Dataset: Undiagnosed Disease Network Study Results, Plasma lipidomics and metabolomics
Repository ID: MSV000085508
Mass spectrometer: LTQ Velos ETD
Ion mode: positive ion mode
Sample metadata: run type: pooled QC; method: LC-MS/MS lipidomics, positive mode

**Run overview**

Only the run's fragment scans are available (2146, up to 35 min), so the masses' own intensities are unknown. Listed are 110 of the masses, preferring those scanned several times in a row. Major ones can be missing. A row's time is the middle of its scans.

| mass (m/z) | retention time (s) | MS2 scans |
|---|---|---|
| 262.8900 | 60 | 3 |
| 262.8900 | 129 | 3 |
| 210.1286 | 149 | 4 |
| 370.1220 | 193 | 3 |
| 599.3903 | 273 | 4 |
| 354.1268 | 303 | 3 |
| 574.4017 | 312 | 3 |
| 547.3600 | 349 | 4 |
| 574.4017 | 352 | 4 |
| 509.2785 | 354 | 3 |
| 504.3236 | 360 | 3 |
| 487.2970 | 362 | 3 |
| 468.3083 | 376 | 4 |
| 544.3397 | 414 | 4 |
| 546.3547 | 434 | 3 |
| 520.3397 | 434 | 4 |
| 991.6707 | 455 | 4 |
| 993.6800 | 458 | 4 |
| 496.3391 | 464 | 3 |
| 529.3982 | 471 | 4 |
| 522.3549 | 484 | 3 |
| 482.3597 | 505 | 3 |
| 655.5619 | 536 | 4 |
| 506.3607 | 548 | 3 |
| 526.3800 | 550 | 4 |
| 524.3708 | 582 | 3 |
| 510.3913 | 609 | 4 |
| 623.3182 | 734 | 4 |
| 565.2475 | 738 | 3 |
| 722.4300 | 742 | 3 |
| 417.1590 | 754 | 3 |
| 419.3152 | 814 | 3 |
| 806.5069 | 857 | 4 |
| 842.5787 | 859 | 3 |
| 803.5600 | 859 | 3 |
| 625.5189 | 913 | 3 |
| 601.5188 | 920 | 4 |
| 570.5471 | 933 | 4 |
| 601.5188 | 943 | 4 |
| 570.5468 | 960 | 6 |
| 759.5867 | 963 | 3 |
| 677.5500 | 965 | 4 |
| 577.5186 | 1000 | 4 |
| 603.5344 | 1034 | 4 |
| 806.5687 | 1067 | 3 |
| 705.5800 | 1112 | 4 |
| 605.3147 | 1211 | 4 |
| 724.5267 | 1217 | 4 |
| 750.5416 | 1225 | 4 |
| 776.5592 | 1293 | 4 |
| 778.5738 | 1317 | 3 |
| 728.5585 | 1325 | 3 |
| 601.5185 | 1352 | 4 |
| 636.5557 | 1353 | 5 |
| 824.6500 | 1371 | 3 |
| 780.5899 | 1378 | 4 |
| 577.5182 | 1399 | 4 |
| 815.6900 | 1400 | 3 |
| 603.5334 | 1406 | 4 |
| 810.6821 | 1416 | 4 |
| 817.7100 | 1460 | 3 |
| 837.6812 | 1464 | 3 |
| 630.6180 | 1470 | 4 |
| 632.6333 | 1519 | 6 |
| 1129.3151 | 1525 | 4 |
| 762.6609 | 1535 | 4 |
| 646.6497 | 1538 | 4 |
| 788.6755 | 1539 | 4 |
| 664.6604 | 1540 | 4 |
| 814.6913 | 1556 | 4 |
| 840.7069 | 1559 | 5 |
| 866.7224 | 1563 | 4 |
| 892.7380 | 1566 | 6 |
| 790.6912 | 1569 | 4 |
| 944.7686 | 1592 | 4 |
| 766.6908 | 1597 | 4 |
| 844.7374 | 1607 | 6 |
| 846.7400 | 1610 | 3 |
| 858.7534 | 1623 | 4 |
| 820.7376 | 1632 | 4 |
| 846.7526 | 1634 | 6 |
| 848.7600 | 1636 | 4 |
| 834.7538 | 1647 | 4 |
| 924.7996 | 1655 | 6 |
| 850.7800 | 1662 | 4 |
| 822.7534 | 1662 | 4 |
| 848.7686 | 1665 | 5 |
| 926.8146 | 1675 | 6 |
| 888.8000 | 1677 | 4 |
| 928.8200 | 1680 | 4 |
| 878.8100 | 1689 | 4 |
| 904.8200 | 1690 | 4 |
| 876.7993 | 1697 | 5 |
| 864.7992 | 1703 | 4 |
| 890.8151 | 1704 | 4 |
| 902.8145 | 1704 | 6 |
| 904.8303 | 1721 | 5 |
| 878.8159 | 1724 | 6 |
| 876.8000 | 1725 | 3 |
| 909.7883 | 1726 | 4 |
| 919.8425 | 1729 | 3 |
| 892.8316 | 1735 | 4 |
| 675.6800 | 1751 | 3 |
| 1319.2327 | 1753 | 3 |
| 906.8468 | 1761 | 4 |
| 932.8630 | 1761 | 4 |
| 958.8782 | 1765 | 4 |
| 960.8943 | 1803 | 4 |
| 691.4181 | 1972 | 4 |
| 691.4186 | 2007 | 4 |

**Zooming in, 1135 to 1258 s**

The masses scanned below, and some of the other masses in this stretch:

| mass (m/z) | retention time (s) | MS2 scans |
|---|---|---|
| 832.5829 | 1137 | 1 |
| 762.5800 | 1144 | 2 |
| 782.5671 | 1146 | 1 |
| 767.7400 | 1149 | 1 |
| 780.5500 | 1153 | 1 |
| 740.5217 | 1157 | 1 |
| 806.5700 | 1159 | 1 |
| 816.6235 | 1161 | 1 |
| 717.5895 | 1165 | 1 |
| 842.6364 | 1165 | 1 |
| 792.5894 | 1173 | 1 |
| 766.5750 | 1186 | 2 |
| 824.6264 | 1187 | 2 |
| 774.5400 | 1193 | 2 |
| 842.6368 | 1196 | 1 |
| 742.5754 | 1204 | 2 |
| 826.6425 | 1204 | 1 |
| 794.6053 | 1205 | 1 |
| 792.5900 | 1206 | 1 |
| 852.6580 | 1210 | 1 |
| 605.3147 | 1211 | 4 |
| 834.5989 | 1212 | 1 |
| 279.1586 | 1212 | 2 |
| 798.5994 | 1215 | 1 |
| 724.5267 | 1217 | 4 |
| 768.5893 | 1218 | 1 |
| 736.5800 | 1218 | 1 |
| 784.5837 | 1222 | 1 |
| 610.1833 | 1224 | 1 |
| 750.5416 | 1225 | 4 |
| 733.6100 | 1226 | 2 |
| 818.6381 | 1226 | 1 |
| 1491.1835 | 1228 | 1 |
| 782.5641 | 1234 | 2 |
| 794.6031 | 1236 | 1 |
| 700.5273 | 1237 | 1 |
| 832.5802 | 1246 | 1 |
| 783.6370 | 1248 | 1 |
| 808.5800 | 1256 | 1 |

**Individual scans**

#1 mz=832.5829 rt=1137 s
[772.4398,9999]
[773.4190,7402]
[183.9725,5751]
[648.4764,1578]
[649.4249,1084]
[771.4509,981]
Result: Best ion formula, uncertain: C48H83NO8P+. Much of the strong signal is not assigned to this ion.

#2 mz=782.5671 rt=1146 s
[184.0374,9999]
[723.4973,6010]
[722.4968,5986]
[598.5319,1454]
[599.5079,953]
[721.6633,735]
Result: Likely the lipid PC 36:4 (C44H80NO8P, [M+H]+). A better scan would help confirm this.
Peak formulas, by exact mass:
  m/z 723.4973 C41H72O8P+
  m/z 598.5319 C36H73NO3P+
  m/z 184.0374 C4H11NO5P+

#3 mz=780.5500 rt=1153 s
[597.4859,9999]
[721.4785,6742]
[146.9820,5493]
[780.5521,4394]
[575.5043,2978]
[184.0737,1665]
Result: Likely formula C42H80NO8P ([M+Na]+, ion C42H80NNaO8P+).
Peak formulas, by exact mass:
  m/z 780.5521 precursor
  m/z 721.4785 C39H71NaO8P+
  m/z 575.5043 C37H67O4+
  m/z 146.9820 C2H5NaO4P+

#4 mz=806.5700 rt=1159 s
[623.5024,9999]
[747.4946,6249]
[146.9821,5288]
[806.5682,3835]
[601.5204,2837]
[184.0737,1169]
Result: Likely the lipid PC 36:3 (C44H82NO8P, [M+Na]+).
Peak formulas, by exact mass:
  m/z 806.5682 precursor
  m/z 747.4946 C41H73NaO8P+
  m/z 601.5204 C39H69O4+
  m/z 146.9821 C2H5NaO4P+

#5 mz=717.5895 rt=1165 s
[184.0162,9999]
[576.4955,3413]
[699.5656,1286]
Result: Best ion formula, uncertain: C40H82N2O6P+. A better scan would help confirm this.
Peak formulas, by exact mass:
  m/z 184.0162 C7H7NO3P+

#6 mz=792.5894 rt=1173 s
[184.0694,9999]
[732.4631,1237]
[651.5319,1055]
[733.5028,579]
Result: Ion formula C46H83NO7P+; adduct and structure open.

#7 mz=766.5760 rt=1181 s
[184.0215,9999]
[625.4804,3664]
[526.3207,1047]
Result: Best ion formula, uncertain: C44H81NO7P+. A better scan would help confirm this. Much of the strong signal is not assigned to this ion.

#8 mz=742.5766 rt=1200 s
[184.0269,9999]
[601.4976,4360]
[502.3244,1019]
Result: Best ion formula, uncertain: C42H81NO7P+. A better scan would help confirm this.

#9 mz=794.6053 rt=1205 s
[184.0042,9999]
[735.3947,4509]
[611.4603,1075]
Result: Best ion formula, uncertain: C46H85NO7P+. A better scan would help confirm this.

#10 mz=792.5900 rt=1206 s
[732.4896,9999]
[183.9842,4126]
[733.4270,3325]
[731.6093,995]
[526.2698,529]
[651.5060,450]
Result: Best ion formula, uncertain: C46H83NO7P+. Much of the strong signal is not assigned to this ion.

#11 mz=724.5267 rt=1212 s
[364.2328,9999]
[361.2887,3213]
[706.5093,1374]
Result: Best ion formula, uncertain: C41H75NO7P+.

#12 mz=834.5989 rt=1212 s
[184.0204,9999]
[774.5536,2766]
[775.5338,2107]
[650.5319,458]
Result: Ion formula C48H85NO8P+; adduct and structure open. A better scan would help confirm this.

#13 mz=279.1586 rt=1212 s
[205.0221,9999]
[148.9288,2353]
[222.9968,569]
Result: Best ion formula, uncertain: C16H23O4+. Much of the strong signal is not assigned to this ion.

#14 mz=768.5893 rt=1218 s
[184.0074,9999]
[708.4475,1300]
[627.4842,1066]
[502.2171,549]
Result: Likely the lipid PC 36:2 (C44H84NO8P, [M+H-H2O]+).

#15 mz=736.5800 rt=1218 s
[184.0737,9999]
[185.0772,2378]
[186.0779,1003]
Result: A weak lead: PC O-32:0;O, C40H82NO8P, [M+H]+.
Peak formulas, by exact mass:
  m/z 184.0737 C5H15NO4P+

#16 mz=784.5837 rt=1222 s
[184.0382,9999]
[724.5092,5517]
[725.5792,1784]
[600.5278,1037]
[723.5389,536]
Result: Best ion formula, uncertain: C44H83NO8P+. A better scan would help confirm this.

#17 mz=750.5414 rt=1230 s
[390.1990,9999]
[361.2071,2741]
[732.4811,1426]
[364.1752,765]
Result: Ion formula C43H77NO7P+; adduct and structure open. A better scan would help confirm this.

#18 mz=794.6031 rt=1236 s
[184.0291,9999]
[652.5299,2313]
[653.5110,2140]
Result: A weak lead: PC O-38:5, C46H84NO7P, [M+H]+. A better scan would help confirm this.
Peak formulas, by exact mass:
  m/z 652.5299 C35H75NO7P+
  m/z 184.0291 C8H9O3P+•

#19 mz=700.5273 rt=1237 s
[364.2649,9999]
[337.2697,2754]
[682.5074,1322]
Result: Best ion formula, uncertain: C39H75NO7P+.
Peak formulas, by exact mass:
  m/z 364.2649 C25H34NO+

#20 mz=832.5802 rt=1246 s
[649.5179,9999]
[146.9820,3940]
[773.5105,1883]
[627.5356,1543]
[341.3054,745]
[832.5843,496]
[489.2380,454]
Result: A weak lead: PC 38:4, C46H84NO8P, [M+Na]+.
Peak formulas, by exact mass:
  m/z 832.5843 precursor
  m/z 773.5105 C43H75NaO8P+
  m/z 489.2380 C25H39NaO6P+
  m/z 341.3054 C21H41O3+
  m/z 146.9820 C2H5NaO4P+

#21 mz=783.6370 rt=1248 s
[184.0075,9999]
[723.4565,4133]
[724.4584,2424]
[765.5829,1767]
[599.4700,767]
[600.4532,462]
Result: Likely formula C45H87N2O6P ([M+H]+, ion C45H88N2O6P+). A better scan would help confirm this.

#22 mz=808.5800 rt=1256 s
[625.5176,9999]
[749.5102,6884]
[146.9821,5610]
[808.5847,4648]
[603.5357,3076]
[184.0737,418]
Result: Best ion formula, uncertain: C44H84NNaO8P+.
Peak formulas, by exact mass:
  m/z 808.5847 precursor
  m/z 749.5102 C41H75NaO8P+
  m/z 603.5357 C39H71O4+
  m/z 146.9821 C2H5NaO4P+

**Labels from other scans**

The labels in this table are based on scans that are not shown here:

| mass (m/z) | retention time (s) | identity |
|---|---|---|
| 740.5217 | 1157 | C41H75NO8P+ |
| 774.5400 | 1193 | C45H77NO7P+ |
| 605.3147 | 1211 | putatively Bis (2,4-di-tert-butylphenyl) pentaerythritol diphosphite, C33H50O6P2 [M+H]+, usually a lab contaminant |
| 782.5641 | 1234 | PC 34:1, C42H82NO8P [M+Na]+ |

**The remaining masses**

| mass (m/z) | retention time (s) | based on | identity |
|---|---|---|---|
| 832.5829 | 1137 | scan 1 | tentatively C48H83NO8P+ (the spectrum may be mixed) |
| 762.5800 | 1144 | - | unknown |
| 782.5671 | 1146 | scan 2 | likely PC 36:4, C44H80NO8P [M+H]+ |
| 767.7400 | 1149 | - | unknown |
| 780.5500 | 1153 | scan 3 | probably C42H80NO8P [M+Na]+ |
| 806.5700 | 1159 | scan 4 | likely PC 36:3, C44H82NO8P [M+Na]+ |
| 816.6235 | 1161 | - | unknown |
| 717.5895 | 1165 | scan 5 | tentatively C40H82N2O6P+ |
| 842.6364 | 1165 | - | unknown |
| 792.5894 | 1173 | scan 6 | probably C46H83NO7P+ |
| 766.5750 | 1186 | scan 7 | tentatively C44H81NO7P+ (the spectrum may be mixed) |
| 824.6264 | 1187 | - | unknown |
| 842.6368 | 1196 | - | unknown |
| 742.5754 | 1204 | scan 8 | tentatively C42H81NO7P+ |
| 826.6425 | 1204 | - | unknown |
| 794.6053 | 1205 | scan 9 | tentatively C46H85NO7P+ |
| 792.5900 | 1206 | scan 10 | tentatively C46H83NO7P+ (the spectrum may be mixed) |
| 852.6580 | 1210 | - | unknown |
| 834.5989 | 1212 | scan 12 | probably C48H85NO8P+ |
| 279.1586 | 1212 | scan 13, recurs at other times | tentatively C16H23O4+ (the spectrum may be mixed) (perhaps background, or a peak's tail) |
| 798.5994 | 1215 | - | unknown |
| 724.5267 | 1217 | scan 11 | tentatively C41H75NO7P+ |
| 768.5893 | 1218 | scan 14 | likely PC 36:2, C44H84NO8P [M+H-H2O]+ |
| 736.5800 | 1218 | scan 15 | tentatively PC O-32:0;O, C40H82NO8P [M+H]+ |
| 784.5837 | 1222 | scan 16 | tentatively C44H83NO8P+ |
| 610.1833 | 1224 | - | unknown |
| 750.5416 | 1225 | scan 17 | probably C43H77NO7P+ |
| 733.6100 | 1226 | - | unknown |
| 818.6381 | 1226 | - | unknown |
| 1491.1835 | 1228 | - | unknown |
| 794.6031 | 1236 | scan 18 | tentatively PC O-38:5, C46H84NO7P [M+H]+ |
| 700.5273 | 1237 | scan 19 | tentatively C39H75NO7P+ |
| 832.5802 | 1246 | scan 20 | tentatively PC 38:4, C46H84NO8P [M+Na]+ |
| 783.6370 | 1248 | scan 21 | probably C45H87N2O6P [M+H]+ |
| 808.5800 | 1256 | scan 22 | tentatively C44H84NNaO8P+ |